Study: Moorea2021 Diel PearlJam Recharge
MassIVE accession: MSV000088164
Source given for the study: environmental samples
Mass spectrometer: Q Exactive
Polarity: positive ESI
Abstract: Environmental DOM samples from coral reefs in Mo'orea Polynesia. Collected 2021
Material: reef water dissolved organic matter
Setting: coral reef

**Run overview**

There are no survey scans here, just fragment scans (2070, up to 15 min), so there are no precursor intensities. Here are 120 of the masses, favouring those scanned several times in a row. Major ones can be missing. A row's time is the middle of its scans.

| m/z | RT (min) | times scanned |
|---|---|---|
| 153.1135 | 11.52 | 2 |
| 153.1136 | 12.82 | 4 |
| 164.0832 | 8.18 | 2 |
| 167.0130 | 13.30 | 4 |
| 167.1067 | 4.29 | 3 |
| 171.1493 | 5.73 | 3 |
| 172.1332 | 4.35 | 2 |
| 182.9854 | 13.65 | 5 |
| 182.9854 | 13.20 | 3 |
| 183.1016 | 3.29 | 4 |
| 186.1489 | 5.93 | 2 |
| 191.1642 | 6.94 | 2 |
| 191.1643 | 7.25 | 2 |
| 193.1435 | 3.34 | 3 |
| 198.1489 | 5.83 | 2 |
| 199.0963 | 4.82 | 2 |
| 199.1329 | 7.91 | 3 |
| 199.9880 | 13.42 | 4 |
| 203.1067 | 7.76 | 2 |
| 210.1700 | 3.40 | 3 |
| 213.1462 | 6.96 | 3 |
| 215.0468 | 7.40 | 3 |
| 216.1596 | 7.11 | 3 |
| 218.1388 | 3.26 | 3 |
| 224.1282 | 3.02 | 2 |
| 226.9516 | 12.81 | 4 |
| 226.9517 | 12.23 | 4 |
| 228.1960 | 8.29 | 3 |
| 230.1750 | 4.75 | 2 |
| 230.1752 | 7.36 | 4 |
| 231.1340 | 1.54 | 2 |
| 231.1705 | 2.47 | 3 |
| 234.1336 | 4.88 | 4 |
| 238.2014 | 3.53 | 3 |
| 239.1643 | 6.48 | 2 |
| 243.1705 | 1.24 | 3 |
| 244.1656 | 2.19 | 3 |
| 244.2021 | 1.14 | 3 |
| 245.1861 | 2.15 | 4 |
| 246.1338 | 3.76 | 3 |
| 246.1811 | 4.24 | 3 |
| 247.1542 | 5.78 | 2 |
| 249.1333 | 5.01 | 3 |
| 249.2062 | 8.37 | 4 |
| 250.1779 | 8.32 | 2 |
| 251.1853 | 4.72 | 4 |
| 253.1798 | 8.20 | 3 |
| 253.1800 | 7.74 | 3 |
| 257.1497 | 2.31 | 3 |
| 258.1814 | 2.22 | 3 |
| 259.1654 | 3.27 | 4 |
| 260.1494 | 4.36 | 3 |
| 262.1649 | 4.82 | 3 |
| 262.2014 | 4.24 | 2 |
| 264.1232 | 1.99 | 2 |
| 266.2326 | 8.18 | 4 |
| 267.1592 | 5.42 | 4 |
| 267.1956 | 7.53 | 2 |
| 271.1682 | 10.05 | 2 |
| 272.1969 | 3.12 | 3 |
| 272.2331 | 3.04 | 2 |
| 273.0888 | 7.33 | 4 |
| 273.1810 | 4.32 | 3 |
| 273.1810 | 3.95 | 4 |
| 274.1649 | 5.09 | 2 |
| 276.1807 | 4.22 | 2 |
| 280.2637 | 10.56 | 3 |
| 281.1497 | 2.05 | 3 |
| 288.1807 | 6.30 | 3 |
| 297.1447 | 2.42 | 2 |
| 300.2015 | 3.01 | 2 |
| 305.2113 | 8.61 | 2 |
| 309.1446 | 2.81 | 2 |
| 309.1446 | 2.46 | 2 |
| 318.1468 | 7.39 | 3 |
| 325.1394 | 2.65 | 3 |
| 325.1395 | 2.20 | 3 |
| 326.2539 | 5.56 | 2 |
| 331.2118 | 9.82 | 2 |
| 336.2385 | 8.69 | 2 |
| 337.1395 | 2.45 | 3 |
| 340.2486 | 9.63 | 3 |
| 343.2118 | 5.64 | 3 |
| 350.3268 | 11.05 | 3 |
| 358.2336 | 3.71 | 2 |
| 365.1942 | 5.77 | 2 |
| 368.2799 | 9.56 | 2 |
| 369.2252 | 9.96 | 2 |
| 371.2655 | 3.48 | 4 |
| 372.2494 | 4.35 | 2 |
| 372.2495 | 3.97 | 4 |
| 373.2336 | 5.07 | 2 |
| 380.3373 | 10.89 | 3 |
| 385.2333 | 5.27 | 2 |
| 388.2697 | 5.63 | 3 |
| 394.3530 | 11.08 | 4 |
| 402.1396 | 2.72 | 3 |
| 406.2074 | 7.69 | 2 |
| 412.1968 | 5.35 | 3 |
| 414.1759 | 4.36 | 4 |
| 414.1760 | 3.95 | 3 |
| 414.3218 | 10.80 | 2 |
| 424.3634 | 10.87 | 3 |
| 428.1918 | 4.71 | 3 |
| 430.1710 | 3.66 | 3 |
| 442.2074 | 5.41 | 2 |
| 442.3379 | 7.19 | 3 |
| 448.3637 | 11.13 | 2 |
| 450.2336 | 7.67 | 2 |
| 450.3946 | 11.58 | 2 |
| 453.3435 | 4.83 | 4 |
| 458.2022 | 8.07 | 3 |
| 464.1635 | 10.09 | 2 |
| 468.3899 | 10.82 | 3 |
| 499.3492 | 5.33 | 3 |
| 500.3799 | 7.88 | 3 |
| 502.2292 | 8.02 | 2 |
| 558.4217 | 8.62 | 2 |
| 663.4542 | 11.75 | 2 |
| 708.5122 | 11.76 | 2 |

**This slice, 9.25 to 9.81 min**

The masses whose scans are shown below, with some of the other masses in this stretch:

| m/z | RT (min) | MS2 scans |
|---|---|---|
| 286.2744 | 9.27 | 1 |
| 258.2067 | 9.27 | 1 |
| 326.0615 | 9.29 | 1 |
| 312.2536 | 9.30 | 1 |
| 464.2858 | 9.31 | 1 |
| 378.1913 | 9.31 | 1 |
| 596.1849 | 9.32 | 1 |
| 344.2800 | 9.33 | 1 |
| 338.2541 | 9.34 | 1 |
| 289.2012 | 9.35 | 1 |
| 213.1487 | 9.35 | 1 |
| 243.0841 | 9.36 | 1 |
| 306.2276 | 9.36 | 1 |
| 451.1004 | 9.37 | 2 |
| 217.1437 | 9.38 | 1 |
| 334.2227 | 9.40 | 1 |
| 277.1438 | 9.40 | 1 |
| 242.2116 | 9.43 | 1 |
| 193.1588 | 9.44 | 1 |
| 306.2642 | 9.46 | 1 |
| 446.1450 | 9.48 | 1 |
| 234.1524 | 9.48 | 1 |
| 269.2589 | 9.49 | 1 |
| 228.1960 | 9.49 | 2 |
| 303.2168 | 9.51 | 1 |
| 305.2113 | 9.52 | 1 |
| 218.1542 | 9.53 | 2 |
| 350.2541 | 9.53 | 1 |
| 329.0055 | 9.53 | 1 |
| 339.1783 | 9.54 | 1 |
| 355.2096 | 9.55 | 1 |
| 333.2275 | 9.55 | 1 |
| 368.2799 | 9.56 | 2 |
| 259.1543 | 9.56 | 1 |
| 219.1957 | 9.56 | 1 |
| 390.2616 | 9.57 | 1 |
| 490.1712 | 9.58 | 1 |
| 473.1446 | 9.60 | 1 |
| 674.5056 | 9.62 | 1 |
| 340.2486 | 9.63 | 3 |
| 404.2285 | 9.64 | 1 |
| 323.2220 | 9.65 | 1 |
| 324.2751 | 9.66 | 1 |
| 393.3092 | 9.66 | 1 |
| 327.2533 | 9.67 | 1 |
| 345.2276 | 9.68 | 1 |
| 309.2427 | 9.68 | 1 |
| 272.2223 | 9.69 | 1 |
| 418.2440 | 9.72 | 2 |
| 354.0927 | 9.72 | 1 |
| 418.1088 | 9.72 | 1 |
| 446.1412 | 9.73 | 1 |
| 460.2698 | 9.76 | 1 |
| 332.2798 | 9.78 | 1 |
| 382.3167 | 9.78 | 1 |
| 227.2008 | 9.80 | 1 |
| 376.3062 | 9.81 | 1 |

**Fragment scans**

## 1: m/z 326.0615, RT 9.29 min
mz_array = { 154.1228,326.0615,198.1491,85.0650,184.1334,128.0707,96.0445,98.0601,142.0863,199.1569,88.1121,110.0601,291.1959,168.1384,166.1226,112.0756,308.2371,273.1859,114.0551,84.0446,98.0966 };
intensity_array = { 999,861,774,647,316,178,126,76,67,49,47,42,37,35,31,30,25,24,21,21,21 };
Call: By mass alone: 128.0707 C6H10NO2+, 98.0601 C5H8NO+, 96.0445 C5H6NO+, 85.0650 C5H9O+.

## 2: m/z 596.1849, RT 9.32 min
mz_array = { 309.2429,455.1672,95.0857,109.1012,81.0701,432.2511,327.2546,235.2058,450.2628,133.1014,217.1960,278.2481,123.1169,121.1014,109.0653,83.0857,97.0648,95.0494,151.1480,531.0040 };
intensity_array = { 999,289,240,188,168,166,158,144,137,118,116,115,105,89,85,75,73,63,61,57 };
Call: By mass alone: 151.1480 C11H19+, 133.1014 C10H13+, 123.1169 C9H15+, 121.1014 C9H13+, 109.1012 C8H13+, 109.0653 C7H9O+, 97.0648 C6H9O+, 95.0857 C7H11+, 95.0494 C6H7O+, 83.0857 C6H11+, 81.0701 C6H9+.

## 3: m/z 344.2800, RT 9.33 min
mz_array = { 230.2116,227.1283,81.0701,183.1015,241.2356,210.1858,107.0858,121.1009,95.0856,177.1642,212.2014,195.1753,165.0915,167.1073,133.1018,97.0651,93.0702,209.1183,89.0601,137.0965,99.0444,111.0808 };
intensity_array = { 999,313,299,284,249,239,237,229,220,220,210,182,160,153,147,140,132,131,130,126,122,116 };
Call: Composition C19H38NO4+; not identified further. This scan alone may not settle the call. Confidence 0.94.
Annotated peaks: 81.0701 C6H9+; 93.0702 C7H9+; 95.0856 C7H11+; 97.0651 C6H9O+; 99.0444 C5H7O2+; 107.0858 C8H11+; 111.0808 C7H11O+; 121.1009 C9H13+; 133.1018 C10H13+; 137.0965 C9H13O+; 165.0915 C10H13O2+; 167.1073 C10H15O2+; 177.1642 C13H21+; 183.1015 C10H15O3+; 195.1753 C13H23O+; 210.1858 C13H24NO+; 212.2014 C13H26NO+; 230.2116 C13H28NO2+

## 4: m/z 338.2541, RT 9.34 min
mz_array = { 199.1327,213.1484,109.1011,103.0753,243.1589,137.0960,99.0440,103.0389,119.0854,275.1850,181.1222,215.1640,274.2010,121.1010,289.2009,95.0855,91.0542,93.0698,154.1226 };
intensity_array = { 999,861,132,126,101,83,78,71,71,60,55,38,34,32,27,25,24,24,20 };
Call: Likely formula C16H32O6 ([M+NH4]+, ion C16H36NO6+). Some main peaks are unassigned, so the spectrum may be mixed.

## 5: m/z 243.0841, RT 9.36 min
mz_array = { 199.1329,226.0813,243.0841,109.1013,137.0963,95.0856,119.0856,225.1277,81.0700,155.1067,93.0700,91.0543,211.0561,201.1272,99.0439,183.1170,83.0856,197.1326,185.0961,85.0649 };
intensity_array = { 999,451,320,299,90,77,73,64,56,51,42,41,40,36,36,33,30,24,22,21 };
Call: Composition C15H15OS+; not identified further. This scan alone may not settle the call.

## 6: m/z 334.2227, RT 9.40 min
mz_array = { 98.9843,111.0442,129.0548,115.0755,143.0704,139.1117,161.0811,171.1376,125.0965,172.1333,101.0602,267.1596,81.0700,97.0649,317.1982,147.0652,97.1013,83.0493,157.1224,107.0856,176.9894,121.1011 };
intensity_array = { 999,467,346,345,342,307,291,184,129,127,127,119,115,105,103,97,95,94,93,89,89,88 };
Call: Likely formula C16H28O6 ([M+NH4]+, ion C16H32NO6+). Confidence 0.95.
Annotated peaks: 81.0700 C6H9+; 83.0493 C5H7O+; 97.0649 C6H9O+; 97.1013 C7H13+; 101.0602 C5H9O2+; 107.0856 C8H11+; 111.0442 C6H7O2+; 115.0755 C6H11O2+; 121.1011 C9H13+; 125.0965 C8H13O+; 129.0548 C6H9O3+; 139.1117 C9H15O+; 143.0704 C7H11O3+; 147.0652 C6H11O4+; 157.1224 C9H17O2+; 161.0811 C7H13O4+; 171.1376 C10H19O2+; 172.1333 C9H18NO2+; 267.1596 C15H23O4+

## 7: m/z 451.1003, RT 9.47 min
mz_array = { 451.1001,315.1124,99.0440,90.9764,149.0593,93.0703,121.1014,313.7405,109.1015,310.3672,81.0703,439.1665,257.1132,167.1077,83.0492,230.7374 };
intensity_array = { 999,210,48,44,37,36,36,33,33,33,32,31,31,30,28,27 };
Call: Tentative composition C22H20NaO9+. This ion alone may not settle the call.

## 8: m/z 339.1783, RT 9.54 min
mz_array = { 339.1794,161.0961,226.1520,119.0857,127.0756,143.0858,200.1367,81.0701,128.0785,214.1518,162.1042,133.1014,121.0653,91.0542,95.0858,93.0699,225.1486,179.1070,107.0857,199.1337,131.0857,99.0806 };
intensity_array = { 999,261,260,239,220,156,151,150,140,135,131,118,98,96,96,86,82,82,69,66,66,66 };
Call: Tentative composition C16H28NaO6+. This ion alone may not settle the call. Confidence 0.84.
Annotated peaks: 81.0701 C6H9+; 91.0542 C7H7+; 93.0699 C7H9+; 95.0858 C7H11+; 99.0806 C6H11O+; 107.0857 C8H11+; 119.0857 C9H11+; 121.0653 C8H9O+; 127.0756 C7H11O2+; 131.0857 C10H11+; 133.1014 C10H13+; 143.0858 C11H11+; 161.0961 C11H13O+; 162.1042 C11H14O+•; 179.1070 C11H15O2+; 199.1337 C11H19O3+; 225.1486 C13H21O3+; 339.1794 precursor

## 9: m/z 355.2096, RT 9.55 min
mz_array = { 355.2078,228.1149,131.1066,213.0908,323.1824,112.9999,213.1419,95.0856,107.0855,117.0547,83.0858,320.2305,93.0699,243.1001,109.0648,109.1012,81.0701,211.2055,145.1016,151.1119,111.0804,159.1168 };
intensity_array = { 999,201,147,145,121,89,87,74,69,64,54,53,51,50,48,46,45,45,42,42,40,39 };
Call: Likely formula C17H32O6 ([M+Na]+, ion C17H32NaO6+). This ion alone may not settle the call. Confidence 0.70.
Annotated peaks: 81.0701 C6H9+; 83.0858 C6H11+; 93.0699 C7H9+; 95.0856 C7H11+; 107.0855 C8H11+; 109.0648 C7H9O+; 109.1012 C8H13+; 111.0804 C7H11O+; 117.0547 C5H9O3+; 131.1066 C7H15O2+; 145.1016 C11H13+; 151.1119 C10H15O+; 159.1168 C12H15+; 211.2055 C14H27O+; 323.1824 C16H28NaO5+; 355.2078 precursor

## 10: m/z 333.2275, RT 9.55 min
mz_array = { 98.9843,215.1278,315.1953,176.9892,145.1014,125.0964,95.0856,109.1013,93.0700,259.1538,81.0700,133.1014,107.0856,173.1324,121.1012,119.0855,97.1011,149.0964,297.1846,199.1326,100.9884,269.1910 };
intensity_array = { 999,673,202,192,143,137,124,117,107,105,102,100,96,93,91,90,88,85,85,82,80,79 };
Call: Comes out with scan 9, and together they fit one molecule, C17H32O6, as [M+Na]+ there and [M+H]+ here. That would make the ion C17H33O6+.
Annotated peaks: 81.0700 C6H9+; 93.0700 C7H9+; 95.0856 C7H11+; 97.1011 C7H13+; 107.0856 C8H11+; 109.1013 C8H13+; 119.0855 C9H11+; 121.1012 C9H13+; 125.0964 C8H13O+; 133.1014 C10H13+; 145.1014 C11H13+; 149.0964 C10H13O+; 173.1324 C13H17+; 199.1326 C11H19O3+; 215.1278 C11H19O4+; 259.1538 C13H23O5+

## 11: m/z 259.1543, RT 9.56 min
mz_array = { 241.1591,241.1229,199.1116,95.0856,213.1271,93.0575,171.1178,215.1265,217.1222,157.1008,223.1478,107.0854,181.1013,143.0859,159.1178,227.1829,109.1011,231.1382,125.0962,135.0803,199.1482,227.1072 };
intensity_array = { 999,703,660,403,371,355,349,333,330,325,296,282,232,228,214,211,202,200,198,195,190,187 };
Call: Tentative composition C13H23O5+. This spectrum alone may not be enough to confirm it.

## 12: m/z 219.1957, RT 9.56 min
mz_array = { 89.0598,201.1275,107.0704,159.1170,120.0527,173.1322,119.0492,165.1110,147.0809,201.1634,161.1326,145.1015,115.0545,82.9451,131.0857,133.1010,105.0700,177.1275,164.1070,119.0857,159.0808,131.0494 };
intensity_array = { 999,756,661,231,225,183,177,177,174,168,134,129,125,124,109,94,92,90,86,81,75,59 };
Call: Likely formula C12H26O3 ([M+H]+, ion C12H27O3+).

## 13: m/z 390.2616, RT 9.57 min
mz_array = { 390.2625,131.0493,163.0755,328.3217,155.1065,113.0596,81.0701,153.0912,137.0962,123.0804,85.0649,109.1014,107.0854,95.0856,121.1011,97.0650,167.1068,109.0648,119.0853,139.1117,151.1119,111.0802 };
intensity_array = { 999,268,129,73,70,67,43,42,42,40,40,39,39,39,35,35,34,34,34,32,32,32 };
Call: Tentative composition C21H37NNaO4+. This ion alone may not settle the call. Confidence 0.71.
Annotated peaks: 81.0701 C6H9+; 85.0649 C5H9O+; 95.0856 C7H11+; 97.0650 C6H9O+; 107.0854 C8H11+; 109.0648 C7H9O+; 109.1014 C8H13+; 111.0802 C7H11O+; 113.0596 C6H9O2+; 119.0853 C9H11+; 121.1011 C9H13+; 123.0804 C8H11O+; 131.0493 C9H7O+; 137.0962 C9H13O+; 139.1117 C9H15O+; 151.1119 C10H15O+; 153.0912 C9H13O2+; 155.1065 C9H15O2+; 163.0755 C10H11O2+; 167.1068 C10H15O2+; 390.2625 precursor

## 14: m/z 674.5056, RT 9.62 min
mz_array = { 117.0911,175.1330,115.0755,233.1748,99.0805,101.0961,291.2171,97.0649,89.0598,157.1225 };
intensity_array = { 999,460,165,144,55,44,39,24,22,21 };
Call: [M+NH4]+ of C33H68O12, probably PPG (11), CC(O)COC(C)COC(C)COC(C)COC(C)COC(C)COC(C)COC(C)COC(C)COC(C)COC(C)CO. Confidence 0.71. Likely class: Organooxygen compounds.
Structure candidates for C33H68O12 [M+NH4]+, most likely first: PPG (11), CC(O)COC(C)COC(C)COC(C)COC(C)COC(C)COC(C)COC(C)COC(C)COC(C)COC(C)CO, p=71%; none of these, p=29%
Annotated peaks: 99.0805 C6H11O+; 101.0961 C6H13O+; 115.0755 C6H11O2+; 117.0911 C6H13O2+; 175.1330 C9H19O3+; 233.1748 C12H25O4+

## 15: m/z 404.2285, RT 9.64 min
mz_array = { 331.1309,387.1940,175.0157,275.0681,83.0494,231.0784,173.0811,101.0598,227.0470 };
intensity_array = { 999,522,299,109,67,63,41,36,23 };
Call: Composition C19H34NO8+; not identified further. This scan alone may not settle the call. Some main peaks are unassigned, so the spectrum may be mixed.

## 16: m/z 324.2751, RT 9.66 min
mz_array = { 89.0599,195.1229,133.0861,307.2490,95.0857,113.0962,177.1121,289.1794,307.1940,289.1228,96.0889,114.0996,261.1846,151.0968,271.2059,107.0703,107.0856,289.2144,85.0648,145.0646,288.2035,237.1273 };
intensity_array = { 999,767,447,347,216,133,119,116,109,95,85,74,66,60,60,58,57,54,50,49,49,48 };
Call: Losses from the precursor: NH3 to 307.2490. By mass alone: 151.0968 C6H15O4+, 113.0962 C7H13O+, 107.0856 C8H11+, 107.0703 C4H11O3+, 95.0857 C7H11+, 89.0599 C4H9O2+, 85.0648 C5H9O+. Possible markers: 89.0599 (polyethylene glycol unit).

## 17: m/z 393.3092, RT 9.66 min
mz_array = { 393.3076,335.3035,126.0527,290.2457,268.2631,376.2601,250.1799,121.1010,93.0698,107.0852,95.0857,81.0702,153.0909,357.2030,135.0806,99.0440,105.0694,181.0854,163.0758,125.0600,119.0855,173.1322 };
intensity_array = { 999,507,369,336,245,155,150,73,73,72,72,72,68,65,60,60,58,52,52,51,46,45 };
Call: [M+Na]+ of C21H42N2O3; a weak lead is Myristamidopropyl betaine, CCCCCCCCCCCCCC(=O)NCCC[N+](C)(C)CC(=O)[O-] or something close to it. Confidence 0.63. Likely class: Carboxylic acids and derivatives.
Annotated peaks: 81.0702 C6H9+; 93.0698 C7H9+; 95.0857 C7H11+; 99.0440 C5H7O2+; 105.0694 C8H9+; 107.0852 C8H11+; 119.0855 C9H11+; 121.1010 C9H13+; 125.0600 C7H9O2+; 126.0527 C4H9NNaO2+; 135.0806 C9H11O+; 153.0909 C9H13O2+; 163.0758 C10H11O2+; 173.1322 C13H17+; 181.0854 C10H13O3+; 268.2631 C17H34NO+; 290.2457 C17H33NNaO+; 335.3035 C19H40N2NaO+; 393.3076 precursor

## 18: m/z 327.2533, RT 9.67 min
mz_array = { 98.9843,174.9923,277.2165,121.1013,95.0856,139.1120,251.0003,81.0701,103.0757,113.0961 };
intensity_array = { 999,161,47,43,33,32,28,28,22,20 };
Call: Likely formula C19H34O4 ([M+H]+, ion C19H35O4+). Some main peaks are unassigned, so the spectrum may be mixed.

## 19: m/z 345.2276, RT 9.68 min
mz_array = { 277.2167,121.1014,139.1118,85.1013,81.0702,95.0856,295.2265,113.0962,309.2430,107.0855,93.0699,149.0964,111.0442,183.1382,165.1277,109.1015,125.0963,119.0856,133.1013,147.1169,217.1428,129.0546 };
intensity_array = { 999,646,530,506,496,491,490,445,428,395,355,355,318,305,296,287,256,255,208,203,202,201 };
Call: Likely formula C18H32O6 ([M+H]+, ion C18H33O6+). Confidence 0.80.
Annotated peaks: 81.0702 C6H9+; 85.1013 C6H13+; 93.0699 C7H9+; 95.0856 C7H11+; 107.0855 C8H11+; 109.1015 C8H13+; 111.0442 C6H7O2+; 113.0962 C7H13O+; 119.0856 C9H11+; 121.1014 C9H13+; 125.0963 C8H13O+; 129.0546 C6H9O3+; 133.1013 C10H13+; 139.1118 C9H15O+; 147.1169 C11H15+; 149.0964 C10H13O+; 165.1277 C11H17O+; 183.1382 C11H19O2+; 217.1428 C11H21O4+

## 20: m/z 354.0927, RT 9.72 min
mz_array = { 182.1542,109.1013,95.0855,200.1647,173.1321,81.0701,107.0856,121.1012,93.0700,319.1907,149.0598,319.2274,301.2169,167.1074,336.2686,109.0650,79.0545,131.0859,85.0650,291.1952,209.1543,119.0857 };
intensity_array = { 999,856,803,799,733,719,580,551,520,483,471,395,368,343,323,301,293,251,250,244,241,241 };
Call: By mass alone: 131.0859 C10H11+, 121.1012 C9H13+, 119.0857 C9H11+, 109.1013 C8H13+, 109.0650 C7H9O+, 107.0856 C8H11+, 95.0855 C7H11+, 93.0700 C7H9+, 85.0650 C5H9O+, 81.0701 C6H9+, 79.0545 C6H7+.

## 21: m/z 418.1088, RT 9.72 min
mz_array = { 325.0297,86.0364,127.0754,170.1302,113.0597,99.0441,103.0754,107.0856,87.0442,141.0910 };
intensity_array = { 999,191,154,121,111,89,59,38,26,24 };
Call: By mass alone: 127.0754 C7H11O2+, 113.0597 C6H9O2+, 103.0754 C5H11O2+, 99.0441 C5H7O2+. Tentative formulas, best first: C11H26NNaO12P+ 0.27; C22H21NNaO4S+ 0.08.

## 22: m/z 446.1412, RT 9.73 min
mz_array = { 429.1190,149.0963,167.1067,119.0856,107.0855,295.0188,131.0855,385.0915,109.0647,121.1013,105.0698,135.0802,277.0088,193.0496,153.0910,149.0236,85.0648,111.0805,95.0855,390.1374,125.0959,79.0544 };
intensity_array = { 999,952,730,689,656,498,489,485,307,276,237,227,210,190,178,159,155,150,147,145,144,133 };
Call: By mass alone: 149.0963 C10H13O+, 135.0802 C9H11O+, 131.0855 C10H11+, 125.0959 C8H13O+, 121.1013 C9H13+, 119.0856 C9H11+, 111.0805 C7H11O+, 109.0647 C7H9O+, 107.0855 C8H11+, 105.0698 C8H9+, 95.0855 C7H11+, 85.0648 C5H9O+, 79.0544 C6H7+.

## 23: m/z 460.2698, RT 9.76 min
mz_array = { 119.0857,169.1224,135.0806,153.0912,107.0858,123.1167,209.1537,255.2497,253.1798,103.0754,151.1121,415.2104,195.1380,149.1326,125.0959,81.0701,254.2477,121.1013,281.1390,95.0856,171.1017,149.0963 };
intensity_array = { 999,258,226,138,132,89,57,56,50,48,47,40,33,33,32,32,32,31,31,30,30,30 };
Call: Tentative composition C26H38NO6+. This scan alone may not settle the call. Confidence 0.77.
Annotated peaks: 103.0754 C5H11O2+; 107.0858 C8H11+; 119.0857 C9H11+; 123.1167 C9H15+; 135.0806 C9H11O+; 151.1121 C10H15O+; 153.0912 C9H13O2+; 169.1224 C10H17O2+; 209.1537 C13H21O2+; 253.1798 C15H25O3+

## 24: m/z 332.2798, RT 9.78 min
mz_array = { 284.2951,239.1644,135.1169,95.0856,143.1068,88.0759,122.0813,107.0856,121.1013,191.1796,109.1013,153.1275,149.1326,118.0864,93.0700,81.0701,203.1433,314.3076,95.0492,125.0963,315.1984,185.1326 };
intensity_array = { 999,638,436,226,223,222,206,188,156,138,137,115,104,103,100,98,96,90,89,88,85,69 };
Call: Tentative composition C18H38NO4+. Confidence 0.88.
Annotated peaks: 81.0701 C6H9+; 93.0700 C7H9+; 95.0492 C6H7O+; 95.0856 C7H11+; 107.0856 C8H11+; 109.1013 C8H13+; 121.1013 C9H13+; 125.0963 C8H13O+; 135.1169 C10H15+; 143.1068 C8H15O2+; 149.1326 C11H17+; 153.1275 C10H17O+

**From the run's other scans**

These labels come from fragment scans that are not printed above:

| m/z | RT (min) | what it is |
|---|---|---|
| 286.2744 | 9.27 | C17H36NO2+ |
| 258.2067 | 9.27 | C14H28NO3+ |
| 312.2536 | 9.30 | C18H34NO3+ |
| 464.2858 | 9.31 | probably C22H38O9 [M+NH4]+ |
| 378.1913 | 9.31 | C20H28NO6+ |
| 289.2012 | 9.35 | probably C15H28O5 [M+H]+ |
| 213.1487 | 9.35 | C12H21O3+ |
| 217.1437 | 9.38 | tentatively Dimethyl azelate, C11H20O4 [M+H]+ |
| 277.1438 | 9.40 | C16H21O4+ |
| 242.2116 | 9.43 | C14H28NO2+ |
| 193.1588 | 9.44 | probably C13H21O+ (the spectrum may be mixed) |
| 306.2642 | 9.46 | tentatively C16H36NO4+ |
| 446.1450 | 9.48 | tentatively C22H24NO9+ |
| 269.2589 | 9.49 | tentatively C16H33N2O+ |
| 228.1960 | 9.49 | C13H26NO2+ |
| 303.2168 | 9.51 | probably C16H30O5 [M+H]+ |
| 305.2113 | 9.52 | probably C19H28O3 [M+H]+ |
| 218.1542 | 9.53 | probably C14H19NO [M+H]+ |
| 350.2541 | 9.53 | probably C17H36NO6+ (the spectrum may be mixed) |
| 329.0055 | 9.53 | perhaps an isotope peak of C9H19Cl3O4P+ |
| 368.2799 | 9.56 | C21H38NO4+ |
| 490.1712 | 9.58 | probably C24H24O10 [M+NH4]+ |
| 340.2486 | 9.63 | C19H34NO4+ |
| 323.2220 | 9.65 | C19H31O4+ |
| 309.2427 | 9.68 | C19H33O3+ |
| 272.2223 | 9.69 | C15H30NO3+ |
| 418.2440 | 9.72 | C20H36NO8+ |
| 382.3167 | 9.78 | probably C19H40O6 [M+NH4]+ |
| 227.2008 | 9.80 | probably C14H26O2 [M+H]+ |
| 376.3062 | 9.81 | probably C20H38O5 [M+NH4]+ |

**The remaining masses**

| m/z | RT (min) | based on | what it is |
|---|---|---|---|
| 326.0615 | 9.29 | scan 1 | unlabelled |
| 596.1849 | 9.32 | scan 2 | unlabelled |
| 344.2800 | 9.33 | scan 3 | probably C19H38NO4+ |
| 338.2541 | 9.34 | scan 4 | probably C16H32O6 [M+NH4]+ (the spectrum may be mixed) |
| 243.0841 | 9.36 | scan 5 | probably C15H15OS+ |
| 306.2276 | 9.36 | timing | probably [M+NH4]+ of the molecule that gives 289.2012 (C15H28O5) |
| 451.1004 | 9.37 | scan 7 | tentatively C22H20NaO9+ |
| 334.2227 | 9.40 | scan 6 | probably C16H28O6 [M+NH4]+ |
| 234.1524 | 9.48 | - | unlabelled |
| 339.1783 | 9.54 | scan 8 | tentatively C16H28NaO6+ |
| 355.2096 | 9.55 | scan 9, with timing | probably [M+Na]+ of the molecule that gives 333.2275 (C17H32O6) |
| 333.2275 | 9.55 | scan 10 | probably C17H32O6 [M+H]+ |
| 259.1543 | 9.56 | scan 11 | tentatively C13H23O5+ |
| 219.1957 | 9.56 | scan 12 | probably C12H26O3 [M+H]+ |
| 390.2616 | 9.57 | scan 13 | tentatively C21H37NNaO4+ |
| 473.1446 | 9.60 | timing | probably [M+H]+ of the molecule that gives 490.1712 (C24H24O10) |
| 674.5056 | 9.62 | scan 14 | likely PPG (11), C33H68O12 [M+NH4]+, usually a lab contaminant |
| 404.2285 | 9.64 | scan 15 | probably C19H34NO8+ (the spectrum may be mixed) |
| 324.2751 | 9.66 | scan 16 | unlabelled |
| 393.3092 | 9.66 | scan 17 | tentatively Myristamidopropyl betaine or an isomer, C21H42N2O3 [M+Na]+, usually a lab contaminant |
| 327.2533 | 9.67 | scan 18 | probably C19H34O4 [M+H]+ (the spectrum may be mixed) |
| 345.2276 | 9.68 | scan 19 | probably C18H32O6 [M+H]+ |
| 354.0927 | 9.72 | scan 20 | unlabelled |
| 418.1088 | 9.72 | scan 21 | unlabelled |
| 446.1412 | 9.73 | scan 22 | unlabelled |
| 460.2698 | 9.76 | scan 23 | tentatively C26H38NO6+ |
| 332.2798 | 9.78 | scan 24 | tentatively C18H38NO4+ |

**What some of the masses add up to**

- At 9.35 min, 2 masses probably come from one molecule, C15H28O5: 289.2012 [M+H]+ and 306.2276 [M+NH4]+.
- At 9.55 min, 2 masses probably come from one molecule, C17H32O6: 333.2275 [M+H]+ and 355.2096 [M+Na]+.
- At 9.58 min, 2 masses probably come from one molecule, C24H24O10: 490.1712 [M+NH4]+ and 473.1446 [M+H]+.